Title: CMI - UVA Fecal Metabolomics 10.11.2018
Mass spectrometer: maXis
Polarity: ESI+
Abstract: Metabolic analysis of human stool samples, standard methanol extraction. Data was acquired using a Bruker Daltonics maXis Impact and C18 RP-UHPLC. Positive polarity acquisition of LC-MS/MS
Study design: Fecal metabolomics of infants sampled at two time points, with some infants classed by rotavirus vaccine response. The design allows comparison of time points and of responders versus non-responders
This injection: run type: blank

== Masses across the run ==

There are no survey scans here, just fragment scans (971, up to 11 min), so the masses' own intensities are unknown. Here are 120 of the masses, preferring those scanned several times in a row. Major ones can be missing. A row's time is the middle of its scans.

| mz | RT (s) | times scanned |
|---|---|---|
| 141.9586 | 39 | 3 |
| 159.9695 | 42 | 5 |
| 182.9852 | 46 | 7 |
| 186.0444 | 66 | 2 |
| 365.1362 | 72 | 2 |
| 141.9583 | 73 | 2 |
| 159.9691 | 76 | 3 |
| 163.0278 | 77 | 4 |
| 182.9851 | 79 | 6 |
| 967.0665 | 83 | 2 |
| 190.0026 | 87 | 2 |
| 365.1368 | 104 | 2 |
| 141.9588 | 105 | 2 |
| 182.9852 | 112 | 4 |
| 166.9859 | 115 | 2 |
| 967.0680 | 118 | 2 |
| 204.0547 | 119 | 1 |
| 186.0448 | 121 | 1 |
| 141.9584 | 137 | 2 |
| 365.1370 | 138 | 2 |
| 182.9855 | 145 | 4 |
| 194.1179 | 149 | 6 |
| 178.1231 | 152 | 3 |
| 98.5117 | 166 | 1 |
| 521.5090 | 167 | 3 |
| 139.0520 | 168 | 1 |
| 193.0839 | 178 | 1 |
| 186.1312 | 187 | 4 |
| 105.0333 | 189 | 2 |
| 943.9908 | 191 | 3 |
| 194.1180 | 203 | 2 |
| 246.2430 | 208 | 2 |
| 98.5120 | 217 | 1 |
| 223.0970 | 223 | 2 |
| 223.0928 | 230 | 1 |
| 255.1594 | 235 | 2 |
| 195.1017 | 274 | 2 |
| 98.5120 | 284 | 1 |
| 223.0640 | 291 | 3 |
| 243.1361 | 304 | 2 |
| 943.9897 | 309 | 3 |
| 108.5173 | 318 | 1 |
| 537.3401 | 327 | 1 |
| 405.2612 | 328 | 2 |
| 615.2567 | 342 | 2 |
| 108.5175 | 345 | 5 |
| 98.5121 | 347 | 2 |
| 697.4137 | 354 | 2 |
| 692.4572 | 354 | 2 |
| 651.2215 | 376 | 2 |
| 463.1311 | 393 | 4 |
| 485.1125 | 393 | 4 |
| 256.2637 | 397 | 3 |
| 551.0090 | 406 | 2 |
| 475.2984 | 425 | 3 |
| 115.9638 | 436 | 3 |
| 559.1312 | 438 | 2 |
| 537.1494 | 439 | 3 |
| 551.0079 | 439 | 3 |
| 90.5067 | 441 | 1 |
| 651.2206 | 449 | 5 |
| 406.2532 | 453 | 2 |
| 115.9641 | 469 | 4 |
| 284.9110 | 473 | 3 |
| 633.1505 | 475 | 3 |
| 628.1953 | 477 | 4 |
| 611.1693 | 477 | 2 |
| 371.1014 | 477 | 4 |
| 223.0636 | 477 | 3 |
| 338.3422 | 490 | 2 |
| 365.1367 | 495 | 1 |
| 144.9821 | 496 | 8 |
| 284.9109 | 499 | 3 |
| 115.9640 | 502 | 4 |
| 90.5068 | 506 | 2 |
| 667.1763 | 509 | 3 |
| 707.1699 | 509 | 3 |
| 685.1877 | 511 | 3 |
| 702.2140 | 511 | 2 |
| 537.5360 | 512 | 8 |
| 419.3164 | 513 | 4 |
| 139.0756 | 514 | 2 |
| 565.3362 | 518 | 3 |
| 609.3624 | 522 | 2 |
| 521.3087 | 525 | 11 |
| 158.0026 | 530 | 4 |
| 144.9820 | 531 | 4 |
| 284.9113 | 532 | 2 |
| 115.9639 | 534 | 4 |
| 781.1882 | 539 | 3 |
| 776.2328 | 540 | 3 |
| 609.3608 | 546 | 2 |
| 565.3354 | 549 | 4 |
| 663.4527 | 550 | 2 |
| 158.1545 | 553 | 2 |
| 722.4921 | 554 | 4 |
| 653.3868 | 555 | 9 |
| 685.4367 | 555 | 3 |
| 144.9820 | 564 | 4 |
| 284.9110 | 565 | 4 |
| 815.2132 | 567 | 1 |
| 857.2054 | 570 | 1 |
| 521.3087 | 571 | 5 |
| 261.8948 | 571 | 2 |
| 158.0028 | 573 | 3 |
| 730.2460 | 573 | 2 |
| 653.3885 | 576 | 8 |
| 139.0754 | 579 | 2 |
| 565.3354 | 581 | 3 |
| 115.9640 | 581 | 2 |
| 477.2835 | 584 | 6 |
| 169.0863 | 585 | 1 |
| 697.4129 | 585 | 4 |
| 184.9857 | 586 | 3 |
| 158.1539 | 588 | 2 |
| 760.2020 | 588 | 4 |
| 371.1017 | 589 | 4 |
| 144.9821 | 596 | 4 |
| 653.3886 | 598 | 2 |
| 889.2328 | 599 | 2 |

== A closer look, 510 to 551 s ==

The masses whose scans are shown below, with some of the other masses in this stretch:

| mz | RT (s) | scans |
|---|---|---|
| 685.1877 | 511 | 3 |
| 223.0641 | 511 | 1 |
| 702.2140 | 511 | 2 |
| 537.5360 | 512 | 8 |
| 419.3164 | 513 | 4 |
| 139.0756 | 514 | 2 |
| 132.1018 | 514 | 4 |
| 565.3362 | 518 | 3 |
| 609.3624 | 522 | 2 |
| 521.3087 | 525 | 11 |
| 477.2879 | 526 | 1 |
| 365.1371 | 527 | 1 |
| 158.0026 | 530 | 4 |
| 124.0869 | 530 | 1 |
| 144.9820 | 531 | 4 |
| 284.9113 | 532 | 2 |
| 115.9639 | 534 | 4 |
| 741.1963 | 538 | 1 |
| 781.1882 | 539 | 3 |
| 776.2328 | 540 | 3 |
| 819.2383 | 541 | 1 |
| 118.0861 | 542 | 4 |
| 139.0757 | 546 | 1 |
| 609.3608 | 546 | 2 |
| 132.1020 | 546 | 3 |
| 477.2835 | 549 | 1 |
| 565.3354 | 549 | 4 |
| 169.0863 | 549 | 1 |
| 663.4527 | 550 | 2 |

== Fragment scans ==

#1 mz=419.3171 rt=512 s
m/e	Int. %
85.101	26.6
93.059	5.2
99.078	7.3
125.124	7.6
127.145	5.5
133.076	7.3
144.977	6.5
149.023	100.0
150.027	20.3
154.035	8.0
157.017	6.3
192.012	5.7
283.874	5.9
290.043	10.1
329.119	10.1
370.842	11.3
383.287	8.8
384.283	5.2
C26H43O4+; most likely C26H42O4 as [M+H]+. No structure assigned. (p = 0.83). Class: Benzene and substituted derivatives.
Possible structures for C26H42O4 [M+H]+ (probability): Diisononyl phthalate, CC(C)CCCCCCOC(=O)c1ccccc1C(=O)OCCCCCCC(C)C 0.18; Octyl decyl phthalate, CCCCCCCCCCOC(=O)c1ccccc1C(=O)OCCCCCCCC 0.05; Bis(3,5,5-trimethylhexyl) phthalate, CC(CCOC(=O)c1ccccc1C(=O)OCCC(C)CC(C)(C)C)CC(C)(C)C 0.03; other 0.74
Peaks: 85.101 C6H13+; 149.023 C8H5O3+

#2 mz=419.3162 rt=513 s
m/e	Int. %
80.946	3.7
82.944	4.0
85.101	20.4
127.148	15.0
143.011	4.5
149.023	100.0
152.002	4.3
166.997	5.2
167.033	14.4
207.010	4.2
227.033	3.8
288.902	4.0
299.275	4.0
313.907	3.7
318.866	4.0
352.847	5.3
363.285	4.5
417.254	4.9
C26H43O4+; most likely C26H42O4 as [M+H]+. No structure assigned. (p = 0.81).
Possible structures for C26H42O4 [M+H]+ (probability): Diisononyl phthalate, CC(C)CCCCCCOC(=O)c1ccccc1C(=O)OCCCCCCC(C)C 0.14; Octyl decyl phthalate, CCCCCCCCCCOC(=O)c1ccccc1C(=O)OCCCCCCCC 0.05; CCCC(C)(C)CCCOC(=O)c1ccccc1C(=O)OCCCC(C)CC(C)C 0.03; other 0.78
Peaks: 85.101 C6H13+; 127.148 C9H19+; 149.023 C8H5O3+; 167.033 C8H7O4+

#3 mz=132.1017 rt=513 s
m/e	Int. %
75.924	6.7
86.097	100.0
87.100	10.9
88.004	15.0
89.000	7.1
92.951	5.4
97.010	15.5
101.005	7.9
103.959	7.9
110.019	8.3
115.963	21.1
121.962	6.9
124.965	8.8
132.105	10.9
[M+H]+ of C6H13NO2; a weak lead is Leucine, CC(C)CC(N)C(=O)O or something close to it. (p = 0.63). Class: Carboxylic acids and derivatives. A better scan would help confirm this.
Peaks: 86.097 C5H12N+ (loss of CH2O2)

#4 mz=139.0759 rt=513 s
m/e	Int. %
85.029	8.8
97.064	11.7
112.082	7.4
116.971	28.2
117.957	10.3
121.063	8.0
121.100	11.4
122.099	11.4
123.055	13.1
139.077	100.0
C8H11O2+; most likely C8H10O2 as [M+H]+. No structure assigned.

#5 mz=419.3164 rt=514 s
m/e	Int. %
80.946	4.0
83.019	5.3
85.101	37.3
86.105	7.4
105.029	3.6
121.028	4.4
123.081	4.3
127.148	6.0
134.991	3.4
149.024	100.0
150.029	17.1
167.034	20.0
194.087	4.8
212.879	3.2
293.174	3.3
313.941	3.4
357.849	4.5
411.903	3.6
C26H43O4+; most likely C26H42O4 as [M+H]+. No structure assigned. (p = 0.86). Class: Benzene and substituted derivatives.
Possible structures for C26H42O4 [M+H]+ (probability): Di(2,6-dimethyl-4-heptyl) phthalate, CC(C)CC(CC(C)C)OC(=O)c1ccccc1C(=O)OC(CC(C)C)CC(C)C 0.15; Diisononyl phthalate, CC(C)CCCCCCOC(=O)c1ccccc1C(=O)OCCCCCCC(C)C 0.07; Dinonyl phthalate, CCCCCCCCCOC(=O)c1ccccc1C(=O)OCCCCCCCCC 0.03; other 0.75
Peaks: 85.101 C6H13+; 121.028 C7H5O2+; 123.081 C8H11O+; 127.148 C9H19+; 149.024 C8H5O3+; 167.034 C8H7O4+

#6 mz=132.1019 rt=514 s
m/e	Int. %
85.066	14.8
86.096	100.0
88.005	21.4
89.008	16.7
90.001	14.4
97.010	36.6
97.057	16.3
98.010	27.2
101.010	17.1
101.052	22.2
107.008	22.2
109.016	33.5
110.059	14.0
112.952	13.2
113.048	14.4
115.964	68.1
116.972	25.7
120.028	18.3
C6H14NO2+; most likely C6H13NO2 as [M+H]+. No structure assigned. Much of the strong signal is not assigned to this ion.

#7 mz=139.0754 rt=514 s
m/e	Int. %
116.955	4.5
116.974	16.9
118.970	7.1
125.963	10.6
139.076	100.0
Ion formula probably C8H11O2+. A better scan would help confirm this.

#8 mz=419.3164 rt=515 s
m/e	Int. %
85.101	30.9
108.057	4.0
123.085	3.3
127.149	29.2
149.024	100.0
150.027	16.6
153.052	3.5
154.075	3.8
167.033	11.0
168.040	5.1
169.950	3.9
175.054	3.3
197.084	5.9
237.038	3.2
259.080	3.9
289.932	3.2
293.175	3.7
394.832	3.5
C26H43O4+; most likely C26H42O4 as [M+H]+. No structure assigned. (p = 0.81).
Peaks: 85.101 C6H13+; 127.149 C9H19+; 149.024 C8H5O3+; 167.033 C8H7O4+

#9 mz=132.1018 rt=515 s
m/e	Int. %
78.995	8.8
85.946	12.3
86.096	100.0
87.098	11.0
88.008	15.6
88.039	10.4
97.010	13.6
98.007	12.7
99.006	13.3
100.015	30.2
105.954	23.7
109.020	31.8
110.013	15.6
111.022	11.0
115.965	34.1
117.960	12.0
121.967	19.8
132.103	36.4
C6H14NO2+; most likely C6H13NO2 as [M+H]+. No structure assigned. Much of the strong signal is not assigned to this ion.

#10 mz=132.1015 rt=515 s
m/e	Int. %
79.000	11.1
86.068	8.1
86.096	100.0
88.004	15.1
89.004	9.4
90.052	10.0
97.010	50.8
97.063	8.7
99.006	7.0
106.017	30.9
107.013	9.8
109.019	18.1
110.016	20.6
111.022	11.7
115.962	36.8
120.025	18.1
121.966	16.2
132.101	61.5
[M+H]+ of C6H13NO2; a weak lead is Leucine, CC(C)CC(N)C(=O)O or something close to it. Much of the strong signal is not assigned to this ion.

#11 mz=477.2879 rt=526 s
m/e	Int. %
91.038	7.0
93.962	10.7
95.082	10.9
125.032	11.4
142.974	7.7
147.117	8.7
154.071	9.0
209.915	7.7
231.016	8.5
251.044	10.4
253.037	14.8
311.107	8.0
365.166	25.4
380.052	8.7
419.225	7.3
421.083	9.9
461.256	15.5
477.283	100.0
Small ions: 147.117 C11H15+.

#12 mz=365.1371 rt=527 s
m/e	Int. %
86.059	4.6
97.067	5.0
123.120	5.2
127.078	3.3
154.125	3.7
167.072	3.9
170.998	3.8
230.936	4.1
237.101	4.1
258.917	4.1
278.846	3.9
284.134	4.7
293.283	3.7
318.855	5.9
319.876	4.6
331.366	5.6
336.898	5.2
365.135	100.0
Ion formula probably C20H22NaO5+. A better scan would help confirm this.

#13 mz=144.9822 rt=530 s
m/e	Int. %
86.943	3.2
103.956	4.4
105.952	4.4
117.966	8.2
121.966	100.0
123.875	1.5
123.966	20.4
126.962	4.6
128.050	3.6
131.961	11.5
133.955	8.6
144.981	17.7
Reads as inorganic or metal-containing ion. (p = 0.80)

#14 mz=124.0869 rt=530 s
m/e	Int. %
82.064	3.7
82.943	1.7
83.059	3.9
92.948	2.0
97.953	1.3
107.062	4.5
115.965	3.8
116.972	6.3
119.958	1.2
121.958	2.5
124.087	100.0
The ion is C6H10N3+. A better scan would help confirm this.

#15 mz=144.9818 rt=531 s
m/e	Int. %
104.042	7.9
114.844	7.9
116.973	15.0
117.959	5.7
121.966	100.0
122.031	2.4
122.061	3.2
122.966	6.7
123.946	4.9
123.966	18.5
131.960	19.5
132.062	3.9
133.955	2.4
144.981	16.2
Reads as inorganic or metal-containing ion. (p = 0.80)

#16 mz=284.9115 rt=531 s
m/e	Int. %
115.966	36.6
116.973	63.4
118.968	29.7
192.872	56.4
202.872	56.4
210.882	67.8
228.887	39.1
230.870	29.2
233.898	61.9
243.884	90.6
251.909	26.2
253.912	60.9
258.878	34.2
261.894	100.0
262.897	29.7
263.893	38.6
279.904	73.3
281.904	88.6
Reads as inorganic or metal-containing ion. A better scan would help confirm this. (p = 0.78)

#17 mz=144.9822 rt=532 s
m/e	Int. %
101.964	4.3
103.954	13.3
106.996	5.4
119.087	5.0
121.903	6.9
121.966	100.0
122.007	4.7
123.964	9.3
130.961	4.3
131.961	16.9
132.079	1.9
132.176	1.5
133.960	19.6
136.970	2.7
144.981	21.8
Reads as inorganic or metal-containing ion. A better scan would help confirm this. (p = 0.77)

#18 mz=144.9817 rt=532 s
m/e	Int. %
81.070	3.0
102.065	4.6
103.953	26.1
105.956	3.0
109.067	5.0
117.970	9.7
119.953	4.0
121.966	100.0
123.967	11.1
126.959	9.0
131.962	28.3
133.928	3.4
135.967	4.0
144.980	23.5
Reads as inorganic or metal-containing ion. (p = 0.80)

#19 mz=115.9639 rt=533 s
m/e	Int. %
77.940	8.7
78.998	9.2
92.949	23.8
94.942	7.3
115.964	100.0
Reads as inorganic or metal-containing ion. A better scan would help confirm this. (p = 0.74)

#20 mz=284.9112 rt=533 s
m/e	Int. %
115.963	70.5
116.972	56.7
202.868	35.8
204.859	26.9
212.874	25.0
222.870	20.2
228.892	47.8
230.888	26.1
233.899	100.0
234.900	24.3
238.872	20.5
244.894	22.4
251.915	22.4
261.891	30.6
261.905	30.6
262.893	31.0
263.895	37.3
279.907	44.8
Reads as inorganic or metal-containing ion. A better scan would help confirm this. (p = 0.76)

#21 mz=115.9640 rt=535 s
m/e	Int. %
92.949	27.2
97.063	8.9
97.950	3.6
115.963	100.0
Reads as inorganic or metal-containing ion. A better scan would help confirm this. (p = 0.68)

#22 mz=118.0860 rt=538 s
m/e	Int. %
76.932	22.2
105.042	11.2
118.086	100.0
Ion formula probably C5H12NO2+. A better scan would help confirm this.

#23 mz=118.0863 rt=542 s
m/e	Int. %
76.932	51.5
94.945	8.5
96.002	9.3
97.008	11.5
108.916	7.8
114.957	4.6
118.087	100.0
Ion formula probably C5H12NO2+. A better scan would help confirm this.

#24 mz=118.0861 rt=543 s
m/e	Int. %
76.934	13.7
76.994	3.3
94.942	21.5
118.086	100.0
Ion formula probably C5H12NO2+.

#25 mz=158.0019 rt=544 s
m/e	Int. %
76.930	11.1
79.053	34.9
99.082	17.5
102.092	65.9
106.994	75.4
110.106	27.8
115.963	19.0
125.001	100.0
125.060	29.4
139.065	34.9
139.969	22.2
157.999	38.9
No annotation.

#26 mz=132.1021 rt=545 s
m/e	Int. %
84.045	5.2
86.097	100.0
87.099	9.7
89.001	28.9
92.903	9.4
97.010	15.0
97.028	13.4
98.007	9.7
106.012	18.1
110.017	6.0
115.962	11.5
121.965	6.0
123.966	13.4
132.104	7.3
C6H14NO2+; most likely C6H13NO2 as [M+H]+. No structure assigned.

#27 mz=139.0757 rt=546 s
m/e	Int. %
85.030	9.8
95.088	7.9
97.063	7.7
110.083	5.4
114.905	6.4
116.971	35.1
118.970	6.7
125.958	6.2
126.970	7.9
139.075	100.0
Ion formula probably C8H11O2+.

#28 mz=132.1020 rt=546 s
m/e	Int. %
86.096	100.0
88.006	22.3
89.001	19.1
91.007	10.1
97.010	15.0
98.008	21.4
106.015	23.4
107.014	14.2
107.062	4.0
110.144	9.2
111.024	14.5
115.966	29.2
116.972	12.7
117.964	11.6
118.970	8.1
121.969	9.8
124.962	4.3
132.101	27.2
The ion is C6H14NO2+. A better scan would help confirm this. Much of the strong signal is not assigned to this ion.

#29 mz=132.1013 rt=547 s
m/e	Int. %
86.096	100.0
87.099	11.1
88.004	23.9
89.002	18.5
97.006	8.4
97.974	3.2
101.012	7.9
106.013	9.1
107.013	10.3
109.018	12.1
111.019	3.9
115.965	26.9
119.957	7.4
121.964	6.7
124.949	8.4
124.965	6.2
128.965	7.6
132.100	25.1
The ion is C6H14NO2+. A better scan would help confirm this.

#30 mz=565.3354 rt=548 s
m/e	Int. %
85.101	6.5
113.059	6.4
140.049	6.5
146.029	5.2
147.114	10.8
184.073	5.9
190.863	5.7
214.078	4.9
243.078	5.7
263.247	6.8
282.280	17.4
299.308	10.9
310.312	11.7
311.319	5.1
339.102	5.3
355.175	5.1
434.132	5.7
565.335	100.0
Small ions: 85.101 C6H13+.

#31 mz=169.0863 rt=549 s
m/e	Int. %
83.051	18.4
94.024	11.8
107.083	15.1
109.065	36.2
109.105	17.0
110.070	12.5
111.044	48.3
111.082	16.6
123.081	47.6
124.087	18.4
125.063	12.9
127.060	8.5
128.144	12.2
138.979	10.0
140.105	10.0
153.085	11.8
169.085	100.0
C9H13O3+; most likely C9H12O3 as [M+H]+. No structure assigned. (p = 0.88).
Possible structures for C9H12O3 [M+H]+ (probability): 3-methyl-2-(3-oxobutyl)-2H-furan-5-one, CC(=O)CCC1OC(=O)C=C1C 0.17; 2,2,5-trimethyl-3a,6a-dihydrocyclopenta[d][1,3]dioxol-4-one, CC1=CC2OC(C)(C)OC2C1=O 0.06; 2-(3-oxobutyl)cyclopentane-1,3-dione, CC(=O)CCC1C(=O)CCC1=O 0.06; other 0.71
Peaks: 109.065 C7H9O+ (loss of C2H4O2); 111.044 C6H7O2+ (loss of C3H6O); 111.082 C7H11O+ (loss of C2H2O2); 123.081 C8H11O+ (loss of CH2O2); 169.085 C9H13O3+ (precursor)

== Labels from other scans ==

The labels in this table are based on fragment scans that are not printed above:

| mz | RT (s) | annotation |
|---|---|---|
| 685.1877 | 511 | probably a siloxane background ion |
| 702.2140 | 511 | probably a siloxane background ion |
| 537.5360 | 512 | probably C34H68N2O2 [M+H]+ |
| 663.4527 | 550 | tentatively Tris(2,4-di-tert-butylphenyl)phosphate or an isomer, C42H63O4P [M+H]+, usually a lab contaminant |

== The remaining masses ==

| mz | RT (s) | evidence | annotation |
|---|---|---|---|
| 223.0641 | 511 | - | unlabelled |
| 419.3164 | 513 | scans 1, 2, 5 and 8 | probably C26H42O4 [M+H]+ |
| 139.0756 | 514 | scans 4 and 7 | probably C8H10O2 [M+H]+ |
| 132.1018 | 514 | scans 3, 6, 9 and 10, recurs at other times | tentatively Leucine or an isomer, C6H13NO2 [M+H]+ (perhaps background, or a peak's tail) |
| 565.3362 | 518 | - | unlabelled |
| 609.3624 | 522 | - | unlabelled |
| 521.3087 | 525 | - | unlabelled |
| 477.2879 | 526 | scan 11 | unlabelled |
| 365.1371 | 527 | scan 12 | tentatively C20H22NaO5+ |
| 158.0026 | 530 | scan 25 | unlabelled |
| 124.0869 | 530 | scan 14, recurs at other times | probably C6H10N3+ (perhaps background, or a peak's tail) |
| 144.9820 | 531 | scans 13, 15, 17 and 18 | probably an inorganic or metal-containing ion |
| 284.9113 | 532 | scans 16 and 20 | probably an inorganic or metal-containing ion |
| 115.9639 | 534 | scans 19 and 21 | probably an inorganic or metal-containing ion |
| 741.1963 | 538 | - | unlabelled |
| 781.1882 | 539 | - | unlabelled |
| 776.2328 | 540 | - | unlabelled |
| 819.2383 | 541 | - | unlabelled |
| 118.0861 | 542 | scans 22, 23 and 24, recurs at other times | tentatively C5H12NO2+ (perhaps background, or a peak's tail) |
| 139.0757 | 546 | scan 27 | tentatively C8H11O2+ |
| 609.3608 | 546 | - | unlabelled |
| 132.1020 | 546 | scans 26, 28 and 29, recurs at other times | probably C6H13NO2 [M+H]+ (perhaps background, or a peak's tail) |
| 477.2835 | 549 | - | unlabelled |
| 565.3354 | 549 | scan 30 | unlabelled |
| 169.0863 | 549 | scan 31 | probably C9H12O3 [M+H]+ |